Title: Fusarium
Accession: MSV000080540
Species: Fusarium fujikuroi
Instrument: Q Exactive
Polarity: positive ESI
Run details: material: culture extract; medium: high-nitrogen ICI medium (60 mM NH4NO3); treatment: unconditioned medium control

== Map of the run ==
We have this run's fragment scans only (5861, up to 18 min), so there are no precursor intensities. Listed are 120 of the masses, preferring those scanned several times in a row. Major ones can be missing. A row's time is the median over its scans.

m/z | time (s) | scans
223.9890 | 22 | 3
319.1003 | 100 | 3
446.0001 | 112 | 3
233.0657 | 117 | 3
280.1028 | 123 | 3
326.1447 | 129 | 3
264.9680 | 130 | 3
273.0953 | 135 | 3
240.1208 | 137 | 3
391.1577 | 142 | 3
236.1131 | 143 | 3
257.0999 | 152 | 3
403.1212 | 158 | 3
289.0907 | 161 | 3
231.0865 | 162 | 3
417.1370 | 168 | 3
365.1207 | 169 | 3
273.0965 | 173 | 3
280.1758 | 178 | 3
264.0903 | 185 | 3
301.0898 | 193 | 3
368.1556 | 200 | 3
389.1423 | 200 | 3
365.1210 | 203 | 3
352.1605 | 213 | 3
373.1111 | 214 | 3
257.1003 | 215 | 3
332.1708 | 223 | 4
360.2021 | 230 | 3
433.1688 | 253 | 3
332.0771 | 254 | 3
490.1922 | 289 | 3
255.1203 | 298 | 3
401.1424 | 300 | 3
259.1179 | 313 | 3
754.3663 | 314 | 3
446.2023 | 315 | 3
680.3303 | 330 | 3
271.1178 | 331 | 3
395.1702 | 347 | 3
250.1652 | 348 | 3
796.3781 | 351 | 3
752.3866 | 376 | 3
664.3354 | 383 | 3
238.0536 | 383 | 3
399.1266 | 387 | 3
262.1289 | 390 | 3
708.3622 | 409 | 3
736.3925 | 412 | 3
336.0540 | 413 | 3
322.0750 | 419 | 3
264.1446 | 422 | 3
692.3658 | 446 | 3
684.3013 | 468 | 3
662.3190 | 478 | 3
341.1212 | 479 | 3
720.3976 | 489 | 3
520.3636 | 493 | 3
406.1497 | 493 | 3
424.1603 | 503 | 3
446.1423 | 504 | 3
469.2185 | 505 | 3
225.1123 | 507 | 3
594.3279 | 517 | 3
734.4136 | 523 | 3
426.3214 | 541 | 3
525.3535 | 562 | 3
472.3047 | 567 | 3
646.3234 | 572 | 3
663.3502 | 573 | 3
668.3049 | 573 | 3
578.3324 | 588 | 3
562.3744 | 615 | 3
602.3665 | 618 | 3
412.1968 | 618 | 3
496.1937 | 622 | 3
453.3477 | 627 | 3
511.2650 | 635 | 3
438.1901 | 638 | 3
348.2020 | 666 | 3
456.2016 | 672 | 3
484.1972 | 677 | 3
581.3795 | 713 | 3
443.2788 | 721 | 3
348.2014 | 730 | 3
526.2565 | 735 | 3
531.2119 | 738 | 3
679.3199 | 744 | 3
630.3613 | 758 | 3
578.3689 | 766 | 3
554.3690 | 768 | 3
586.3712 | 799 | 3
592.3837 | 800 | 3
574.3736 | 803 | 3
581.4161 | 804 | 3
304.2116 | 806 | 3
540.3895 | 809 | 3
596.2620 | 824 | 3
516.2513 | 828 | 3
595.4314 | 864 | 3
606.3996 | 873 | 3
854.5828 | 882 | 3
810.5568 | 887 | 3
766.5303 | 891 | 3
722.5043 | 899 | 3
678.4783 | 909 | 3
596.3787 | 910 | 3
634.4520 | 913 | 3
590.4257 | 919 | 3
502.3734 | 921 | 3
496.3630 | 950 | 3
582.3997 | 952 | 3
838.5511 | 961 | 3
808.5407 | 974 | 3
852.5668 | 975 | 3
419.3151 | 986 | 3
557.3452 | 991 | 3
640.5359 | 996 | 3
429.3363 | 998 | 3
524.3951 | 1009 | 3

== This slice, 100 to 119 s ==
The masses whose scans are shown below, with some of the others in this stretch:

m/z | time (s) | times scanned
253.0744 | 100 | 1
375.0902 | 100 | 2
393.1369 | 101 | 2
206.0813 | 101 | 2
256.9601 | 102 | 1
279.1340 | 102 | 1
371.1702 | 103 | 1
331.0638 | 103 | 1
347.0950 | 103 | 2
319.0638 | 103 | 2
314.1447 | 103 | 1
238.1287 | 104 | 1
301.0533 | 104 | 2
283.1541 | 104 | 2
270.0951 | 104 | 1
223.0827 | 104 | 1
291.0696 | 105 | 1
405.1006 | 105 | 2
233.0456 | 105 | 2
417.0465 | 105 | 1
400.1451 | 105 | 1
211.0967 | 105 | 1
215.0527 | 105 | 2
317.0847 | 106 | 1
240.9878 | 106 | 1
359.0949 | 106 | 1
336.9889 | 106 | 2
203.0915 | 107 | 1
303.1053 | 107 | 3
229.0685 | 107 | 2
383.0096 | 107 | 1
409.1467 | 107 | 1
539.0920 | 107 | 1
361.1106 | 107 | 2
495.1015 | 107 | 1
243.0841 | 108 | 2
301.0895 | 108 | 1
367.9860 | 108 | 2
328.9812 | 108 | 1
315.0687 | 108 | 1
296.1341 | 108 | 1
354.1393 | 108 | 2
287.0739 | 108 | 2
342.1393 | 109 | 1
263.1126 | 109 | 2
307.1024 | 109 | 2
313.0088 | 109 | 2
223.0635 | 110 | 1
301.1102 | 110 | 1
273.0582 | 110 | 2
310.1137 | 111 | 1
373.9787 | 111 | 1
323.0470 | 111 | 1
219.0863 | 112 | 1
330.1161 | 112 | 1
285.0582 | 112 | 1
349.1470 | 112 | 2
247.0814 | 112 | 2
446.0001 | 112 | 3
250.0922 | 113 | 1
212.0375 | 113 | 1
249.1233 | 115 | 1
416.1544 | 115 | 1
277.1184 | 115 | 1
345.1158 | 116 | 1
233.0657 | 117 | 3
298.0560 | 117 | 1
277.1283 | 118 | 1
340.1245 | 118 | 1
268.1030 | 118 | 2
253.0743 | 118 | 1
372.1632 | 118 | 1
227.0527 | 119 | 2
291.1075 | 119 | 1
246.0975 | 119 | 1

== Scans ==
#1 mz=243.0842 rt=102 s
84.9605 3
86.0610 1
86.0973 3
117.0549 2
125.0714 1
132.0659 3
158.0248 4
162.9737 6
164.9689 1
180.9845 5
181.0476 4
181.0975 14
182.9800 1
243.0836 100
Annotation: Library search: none. No formula scored well. Small ions: 132.0659 C5H10NO3+, 125.0714 C6H9N2O+, 117.0549 C5H9O3+, 86.0610 C4H8NO+.

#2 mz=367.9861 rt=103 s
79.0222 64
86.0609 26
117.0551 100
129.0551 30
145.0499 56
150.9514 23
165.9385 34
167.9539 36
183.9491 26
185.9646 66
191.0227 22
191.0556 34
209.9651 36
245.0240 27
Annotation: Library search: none. Formula candidates: C9H12N3O7P2S+, score 0.17. Small ions: 129.0551 C6H9O3+, 117.0551 C5H9O3+, 86.0609 C4H8NO+.

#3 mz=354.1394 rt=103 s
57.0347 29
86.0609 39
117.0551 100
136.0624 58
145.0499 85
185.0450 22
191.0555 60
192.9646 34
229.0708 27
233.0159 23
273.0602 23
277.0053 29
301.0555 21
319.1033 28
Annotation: Tentative composition C13H24NO10+.
Peak assignments: 319.1033: C13H19O9+ loss of H2O + NH3; 273.0602: C11H13O8+; 229.0708: C10H13O6+; 191.0555: C7H11O6+; 185.0450: C8H9O5+; 145.0499: C6H9O4+; 117.0551: C5H9O3+

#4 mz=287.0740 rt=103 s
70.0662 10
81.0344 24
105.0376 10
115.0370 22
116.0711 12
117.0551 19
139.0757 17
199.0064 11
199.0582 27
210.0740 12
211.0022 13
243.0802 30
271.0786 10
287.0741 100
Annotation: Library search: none. No formula scored well. Small ions: 117.0551 C5H9O3+, 116.0711 C5H10NO2+, 81.0344 C5H5O+.

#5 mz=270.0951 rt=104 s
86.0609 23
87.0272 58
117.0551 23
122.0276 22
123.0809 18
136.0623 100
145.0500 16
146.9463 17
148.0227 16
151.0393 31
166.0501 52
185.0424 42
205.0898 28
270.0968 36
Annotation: Tentative composition C10H17NNaO6+. Another ion of the same compound would help confirm this.

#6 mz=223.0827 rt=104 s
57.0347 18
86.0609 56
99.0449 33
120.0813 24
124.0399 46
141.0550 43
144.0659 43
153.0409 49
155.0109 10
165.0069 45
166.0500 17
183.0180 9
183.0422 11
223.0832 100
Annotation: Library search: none. Formula candidates: C9H11N4O3+, score 0.61. If right, neutral C9H10N4O3, [M+H]+. If C9H11N4O3+: assigned product ions: 166.0500 C8H8NO3+, 153.0409 C5H5N4O2+, 141.0550 C7H9O3+, 124.0399 C6H6NO2+, 120.0813 C8H10N+, 99.0449 C5H7O2+, 86.0609 C4H8NO+.

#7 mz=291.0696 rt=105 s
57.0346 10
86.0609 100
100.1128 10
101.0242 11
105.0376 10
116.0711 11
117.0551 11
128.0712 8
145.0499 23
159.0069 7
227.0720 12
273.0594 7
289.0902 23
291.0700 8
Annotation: Tentative composition C11H15O9+. May be an in-source fragment. Some main peaks are unassigned, so the spectrum may be mixed.

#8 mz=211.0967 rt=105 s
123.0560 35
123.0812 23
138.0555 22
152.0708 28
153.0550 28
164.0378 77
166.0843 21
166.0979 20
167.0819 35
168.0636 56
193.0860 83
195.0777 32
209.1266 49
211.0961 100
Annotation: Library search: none. No formula scored well. Losses from the precursor: H2O to 193.0860. Small ions: 167.0819 C8H11N2O2+, 166.0979 C8H12N3O+, 153.0550 C8H9O3+, 138.0555 C7H8NO2+, 123.0812 C8H11O+.

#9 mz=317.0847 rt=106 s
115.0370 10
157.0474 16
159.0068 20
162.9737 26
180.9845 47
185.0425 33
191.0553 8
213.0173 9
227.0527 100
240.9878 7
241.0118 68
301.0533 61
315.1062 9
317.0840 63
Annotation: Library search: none. No formula scored well. Losses from the precursor: C5H8O4 to 185.0425.

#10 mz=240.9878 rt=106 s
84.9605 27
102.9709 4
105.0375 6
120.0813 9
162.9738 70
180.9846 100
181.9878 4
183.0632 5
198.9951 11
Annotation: Reads as inorganic or metal-containing ion.

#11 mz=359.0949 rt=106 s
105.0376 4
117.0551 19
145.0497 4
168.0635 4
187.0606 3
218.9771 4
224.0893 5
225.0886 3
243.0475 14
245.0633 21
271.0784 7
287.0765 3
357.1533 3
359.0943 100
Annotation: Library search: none. No formula scored well. Small ions: 117.0551 C5H9O3+.

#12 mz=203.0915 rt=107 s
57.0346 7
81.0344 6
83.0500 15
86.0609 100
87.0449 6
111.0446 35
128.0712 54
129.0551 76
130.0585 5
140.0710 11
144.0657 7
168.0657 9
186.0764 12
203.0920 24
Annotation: Tentative composition C9H15O5+. Another ion of the same compound would help confirm this. Some main peaks are unassigned, so the spectrum may be mixed.

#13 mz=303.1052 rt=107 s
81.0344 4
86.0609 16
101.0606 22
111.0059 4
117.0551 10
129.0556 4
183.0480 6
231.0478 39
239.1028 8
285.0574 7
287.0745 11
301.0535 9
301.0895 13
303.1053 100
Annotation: C11H20NaO8+; most likely C11H20O8 as [M+Na]+. No structure assigned.
Peak assignments: 303.1053: precursor; 287.0745: C10H16NaO8+ loss of CH4; 231.0478: C7H12NaO7+ loss of C4H8O; 129.0556: C6H9O3+; 117.0551: C5H9O3+; 111.0059: C3H4NaO3+; 101.0606: C5H9O2+; 81.0344: C5H5O+

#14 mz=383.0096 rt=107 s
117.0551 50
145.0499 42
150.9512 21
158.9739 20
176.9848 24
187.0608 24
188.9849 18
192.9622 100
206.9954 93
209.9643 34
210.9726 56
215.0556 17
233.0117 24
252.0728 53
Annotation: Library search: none. No formula scored well. Small ions: 117.0551 C5H9O3+.

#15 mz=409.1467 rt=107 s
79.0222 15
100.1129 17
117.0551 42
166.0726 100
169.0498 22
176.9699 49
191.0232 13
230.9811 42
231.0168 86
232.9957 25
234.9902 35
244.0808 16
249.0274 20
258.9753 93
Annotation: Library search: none. No formula scored well. Small ions: 117.0551 C5H9O3+, 100.1129 C6H14N+.

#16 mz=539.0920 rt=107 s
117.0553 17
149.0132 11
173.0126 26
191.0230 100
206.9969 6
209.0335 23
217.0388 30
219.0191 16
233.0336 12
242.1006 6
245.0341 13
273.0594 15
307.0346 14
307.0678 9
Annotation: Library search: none. Formula candidates: C16H29O16P2+, score 0.20; C21H25NaO13P+, score 0.15. Small ions: 117.0553 C5H9O3+.

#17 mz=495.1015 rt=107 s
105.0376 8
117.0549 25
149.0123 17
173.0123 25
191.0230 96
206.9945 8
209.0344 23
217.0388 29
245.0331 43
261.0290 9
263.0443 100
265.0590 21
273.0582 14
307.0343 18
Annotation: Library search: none. No formula scored well. Small ions: 117.0549 C5H9O3+.

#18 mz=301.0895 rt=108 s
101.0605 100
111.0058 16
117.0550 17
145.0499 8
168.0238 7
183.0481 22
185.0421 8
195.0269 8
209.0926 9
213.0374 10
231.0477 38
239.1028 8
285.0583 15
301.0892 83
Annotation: C11H18NaO8+; most likely C11H18O8 as [M+Na]+. No structure assigned. Another ion of the same compound would help confirm this.
Peak assignments: 301.0892: precursor; 285.0583: C10H14NaO8+ loss of CH4; 231.0477: C7H12NaO7+ loss of C4H6O; 213.0374: C7H10NaO6+ loss of C4H8O2; 195.0269: C7H8NaO5+; 185.0421: C6H10NaO5+; 145.0499: C6H9O4+; 117.0550: C5H9O3+; 111.0058: C3H4NaO3+; 101.0605: C5H9O2+

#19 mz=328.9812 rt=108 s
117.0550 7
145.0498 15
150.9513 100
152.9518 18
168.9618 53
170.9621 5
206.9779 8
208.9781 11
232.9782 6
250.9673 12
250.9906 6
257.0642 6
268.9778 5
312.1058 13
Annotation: Reads as inorganic or metal-containing ion.

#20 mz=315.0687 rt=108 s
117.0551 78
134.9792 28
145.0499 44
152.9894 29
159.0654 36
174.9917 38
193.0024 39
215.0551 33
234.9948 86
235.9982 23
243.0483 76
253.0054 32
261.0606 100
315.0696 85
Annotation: C11H16NaO9+; most likely C11H16O9 as [M+Na]+. No structure assigned.
Peak assignments: 315.0696: precursor; 261.0606: C10H13O8+ loss of CH3NaO; 243.0483: C8H12NaO7+ loss of C3H4O2; 215.0551: C9H11O6+; 159.0654: C7H11O4+; 145.0499: C6H9O4+; 117.0551: C5H9O3+

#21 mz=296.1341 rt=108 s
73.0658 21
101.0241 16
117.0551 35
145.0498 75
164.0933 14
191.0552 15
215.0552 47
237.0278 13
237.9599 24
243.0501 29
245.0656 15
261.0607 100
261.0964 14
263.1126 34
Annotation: Comes out with scan 18, and the two masses fit one molecule, C11H18O8, as [M+Na]+ there and [M+NH4]+ here. The ion is then C11H22NO8+.

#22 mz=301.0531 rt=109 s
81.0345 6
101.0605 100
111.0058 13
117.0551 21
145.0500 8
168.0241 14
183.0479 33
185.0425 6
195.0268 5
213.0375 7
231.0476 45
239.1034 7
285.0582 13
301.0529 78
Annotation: C10H14NaO9+; most likely C10H14O9 as [M+Na]+. No structure assigned. Another ion of the same compound would help confirm this.
Peak assignments: 301.0529: precursor; 231.0476: C7H12NaO7+ loss of C3H2O2; 213.0375: C7H10NaO6+ loss of C3H4O3; 195.0268: C7H8NaO5+; 185.0425: C6H10NaO5+; 145.0500: C6H9O4+; 117.0551: C5H9O3+; 111.0058: C3H4NaO3+; 101.0605: C5H9O2+; 81.0345: C5H5O+

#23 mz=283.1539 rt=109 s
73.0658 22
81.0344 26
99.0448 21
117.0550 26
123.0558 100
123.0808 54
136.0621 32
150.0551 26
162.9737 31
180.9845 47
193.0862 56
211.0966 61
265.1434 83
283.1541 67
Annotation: Tentative composition C15H23O5+. This spectrum alone may not be enough to confirm it.
Peak assignments: 283.1541: precursor; 265.1434: C15H21O4+ loss of H2O; 211.0966: C11H15O4+ loss of C4H8O; 193.0862: C11H13O3+ loss of C4H10O2; 123.0808: C8H11O+; 117.0550: C5H9O3+; 99.0448: C5H7O2+; 81.0344: C5H5O+; 73.0658: C4H9O+

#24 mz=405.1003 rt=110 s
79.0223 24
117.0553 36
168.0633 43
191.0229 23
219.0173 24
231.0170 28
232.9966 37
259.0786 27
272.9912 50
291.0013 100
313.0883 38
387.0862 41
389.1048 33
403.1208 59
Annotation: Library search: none. No formula scored well. Small ions: 117.0553 C5H9O3+.

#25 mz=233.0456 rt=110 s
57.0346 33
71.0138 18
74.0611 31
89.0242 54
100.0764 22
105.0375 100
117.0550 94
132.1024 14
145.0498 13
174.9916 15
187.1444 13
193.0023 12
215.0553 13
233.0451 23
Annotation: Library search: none. No formula scored well. Small ions: 100.0764 C5H10NO+.

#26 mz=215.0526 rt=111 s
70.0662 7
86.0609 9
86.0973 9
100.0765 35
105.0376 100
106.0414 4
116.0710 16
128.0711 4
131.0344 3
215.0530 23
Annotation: Tentative composition C7H12NaO6+. This spectrum alone may not be enough to confirm it. Some main peaks are unassigned, so the spectrum may be mixed.

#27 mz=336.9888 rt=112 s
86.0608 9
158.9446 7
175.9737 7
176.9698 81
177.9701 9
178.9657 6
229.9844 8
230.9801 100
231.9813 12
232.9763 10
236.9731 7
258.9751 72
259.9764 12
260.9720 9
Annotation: Reads as inorganic or metal-containing ion.

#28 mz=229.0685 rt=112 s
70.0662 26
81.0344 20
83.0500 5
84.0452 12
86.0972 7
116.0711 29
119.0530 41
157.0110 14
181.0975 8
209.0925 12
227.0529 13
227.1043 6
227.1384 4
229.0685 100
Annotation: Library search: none. No formula scored well. Small ions: 84.0452 C4H6NO+, 83.0500 C5H7O+. Often a marker: 84.0452 (glutamate or glutamine fragment); isomers are possible.

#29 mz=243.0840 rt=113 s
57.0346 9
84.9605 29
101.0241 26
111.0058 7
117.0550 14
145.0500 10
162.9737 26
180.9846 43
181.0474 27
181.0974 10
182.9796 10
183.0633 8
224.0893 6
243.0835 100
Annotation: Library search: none. No formula scored well. Losses from the precursor: C2H4O2 to 183.0633. Small ions: 117.0550 C5H9O3+, 101.0241 C4H5O3+.

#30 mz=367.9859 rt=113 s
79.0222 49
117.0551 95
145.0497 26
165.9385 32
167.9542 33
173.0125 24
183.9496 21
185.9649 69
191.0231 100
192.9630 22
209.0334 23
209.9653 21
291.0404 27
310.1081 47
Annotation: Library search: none. Formula candidates: C9H12N3O7P2S+, score 0.12. Small ions: 117.0551 C5H9O3+.

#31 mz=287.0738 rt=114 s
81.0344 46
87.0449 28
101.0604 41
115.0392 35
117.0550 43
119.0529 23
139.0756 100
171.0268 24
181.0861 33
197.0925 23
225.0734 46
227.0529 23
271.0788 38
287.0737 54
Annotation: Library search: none. No formula scored well. Losses from the precursor: C2H4O2 to 227.0529. Small ions: 117.0550 C5H9O3+, 115.0392 C5H7O3+, 101.0604 C5H9O2+, 87.0449 C4H7O2+, 81.0344 C5H5O+.

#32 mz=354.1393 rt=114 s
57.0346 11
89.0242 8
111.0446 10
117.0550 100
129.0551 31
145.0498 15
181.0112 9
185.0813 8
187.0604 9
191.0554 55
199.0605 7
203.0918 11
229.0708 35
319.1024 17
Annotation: C13H24NO10+; most likely C13H20O10 as [M+NH4]+. No structure assigned.
Peak assignments: 319.1024: C13H19O9+ loss of H2O + NH3; 229.0708: C10H13O6+; 203.0918: C9H15O5+; 191.0554: C7H11O6+; 187.0604: C8H11O5+; 185.0813: C9H13O4+; 145.0498: C6H9O4+; 129.0551: C6H9O3+; 117.0550: C5H9O3+; 111.0446: C6H7O2+; 89.0242: C3H5O3+; 57.0346: C3H5O+

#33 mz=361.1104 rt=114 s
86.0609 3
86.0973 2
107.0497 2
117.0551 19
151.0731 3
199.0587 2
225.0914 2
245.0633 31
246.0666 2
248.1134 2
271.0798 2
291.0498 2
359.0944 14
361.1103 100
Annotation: Tentative composition C13H22NaO10+.
Peak assignments: 361.1103: precursor; 271.0798: C10H16NaO7+ loss of C3H6O3; 245.0633: C8H14NaO7+; 199.0587: C7H12NaO5+; 151.0731: C7H12NaO2+; 117.0551: C5H9O3+; 107.0497: C7H7O+

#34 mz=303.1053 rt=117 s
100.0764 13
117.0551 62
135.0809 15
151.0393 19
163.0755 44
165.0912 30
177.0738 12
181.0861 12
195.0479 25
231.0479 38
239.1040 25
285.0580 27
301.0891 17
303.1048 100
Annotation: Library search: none. No formula scored well. Small ions: 135.0809 C9H11O+, 117.0551 C5H9O3+, 100.0764 C5H10NO+.

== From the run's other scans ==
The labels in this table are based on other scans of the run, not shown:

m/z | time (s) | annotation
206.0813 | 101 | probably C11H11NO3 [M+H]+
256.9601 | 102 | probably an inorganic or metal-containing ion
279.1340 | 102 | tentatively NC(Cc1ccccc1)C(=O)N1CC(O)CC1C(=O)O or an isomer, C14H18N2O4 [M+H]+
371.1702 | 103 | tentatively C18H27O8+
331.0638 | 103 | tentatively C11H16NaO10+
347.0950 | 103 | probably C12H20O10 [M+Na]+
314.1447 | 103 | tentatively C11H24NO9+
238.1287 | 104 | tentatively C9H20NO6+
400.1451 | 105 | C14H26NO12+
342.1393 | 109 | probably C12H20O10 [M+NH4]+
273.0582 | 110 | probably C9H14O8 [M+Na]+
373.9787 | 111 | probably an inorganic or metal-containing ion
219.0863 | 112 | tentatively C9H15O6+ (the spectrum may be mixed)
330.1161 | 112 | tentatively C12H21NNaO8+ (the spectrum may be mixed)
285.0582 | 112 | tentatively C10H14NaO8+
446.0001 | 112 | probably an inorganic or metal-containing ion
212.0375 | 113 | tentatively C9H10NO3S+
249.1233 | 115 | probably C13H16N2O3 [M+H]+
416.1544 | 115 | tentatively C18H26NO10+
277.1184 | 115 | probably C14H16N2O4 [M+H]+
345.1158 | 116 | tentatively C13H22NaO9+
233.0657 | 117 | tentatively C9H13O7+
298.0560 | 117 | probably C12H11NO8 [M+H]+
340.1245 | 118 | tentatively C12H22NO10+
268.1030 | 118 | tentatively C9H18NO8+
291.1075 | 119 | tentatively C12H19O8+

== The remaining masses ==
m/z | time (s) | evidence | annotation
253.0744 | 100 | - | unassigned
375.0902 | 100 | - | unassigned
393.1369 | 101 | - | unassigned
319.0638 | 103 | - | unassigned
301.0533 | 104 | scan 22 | probably C10H14O9 [M+Na]+
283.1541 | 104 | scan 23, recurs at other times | tentatively C15H23O5+ (perhaps background, or a peak's tail)
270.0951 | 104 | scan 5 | tentatively C10H17NNaO6+
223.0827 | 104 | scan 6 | unassigned
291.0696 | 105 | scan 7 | tentatively C11H15O9+ (the spectrum may be mixed)
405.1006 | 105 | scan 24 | unassigned
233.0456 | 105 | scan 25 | unassigned
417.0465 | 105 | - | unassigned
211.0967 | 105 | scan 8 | unassigned
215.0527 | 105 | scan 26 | tentatively C7H12NaO6+ (the spectrum may be mixed)
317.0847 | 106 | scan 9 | unassigned
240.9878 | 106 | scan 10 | probably an inorganic or metal-containing ion
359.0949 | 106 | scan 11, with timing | probably [M+Na]+ of the molecule that gives 354.1393 (C13H20O10)
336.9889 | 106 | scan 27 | probably an inorganic or metal-containing ion
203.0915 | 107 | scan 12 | tentatively C9H15O5+ (the spectrum may be mixed)
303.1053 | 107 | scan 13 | probably C11H20O8 [M+Na]+
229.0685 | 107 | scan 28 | unassigned
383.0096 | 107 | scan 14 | unassigned
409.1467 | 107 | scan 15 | unassigned
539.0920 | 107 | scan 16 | unassigned
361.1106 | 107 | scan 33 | tentatively C13H22NaO10+
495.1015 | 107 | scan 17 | unassigned
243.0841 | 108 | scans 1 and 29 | unassigned
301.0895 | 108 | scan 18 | probably C11H18O8 [M+Na]+
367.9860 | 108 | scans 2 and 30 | unassigned
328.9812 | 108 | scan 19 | probably an inorganic or metal-containing ion
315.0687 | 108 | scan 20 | probably C11H16O9 [M+Na]+
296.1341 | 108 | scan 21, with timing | probably [M+NH4]+ of the molecule that gives 301.0895 (C11H18O8)
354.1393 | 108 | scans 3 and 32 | probably C13H20O10 [M+NH4]+
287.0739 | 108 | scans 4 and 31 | unassigned
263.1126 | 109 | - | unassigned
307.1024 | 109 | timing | probably [M+H-H2O]+ of the molecule that gives 342.1393 (C12H20O10)
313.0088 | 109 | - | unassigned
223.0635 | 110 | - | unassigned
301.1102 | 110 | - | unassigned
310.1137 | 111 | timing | probably [M+NH4]+ of the molecule that gives 315.0687 (C11H16O9)
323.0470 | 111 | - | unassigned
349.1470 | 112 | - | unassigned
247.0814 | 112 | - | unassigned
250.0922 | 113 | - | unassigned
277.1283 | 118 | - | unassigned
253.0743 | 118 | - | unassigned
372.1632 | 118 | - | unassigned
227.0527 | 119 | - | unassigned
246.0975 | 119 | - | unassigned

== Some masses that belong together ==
- At 108 s, 2 masses probably come from one molecule, C11H18O8: 301.0895 [M+Na]+ and 296.1341 [M+NH4]+.
- At 108 s, 2 masses probably come from one molecule, C11H16O9: 315.0687 [M+Na]+ and 310.1137 [M+NH4]+.
- At 108 s, 2 masses probably come from one molecule, C13H20O10: 354.1393 [M+NH4]+ and 359.0949 [M+Na]+.
- At 109 s, 2 masses probably come from one molecule, C12H20O10: 342.1393 [M+NH4]+ and 307.1024 [M+H-H2O]+.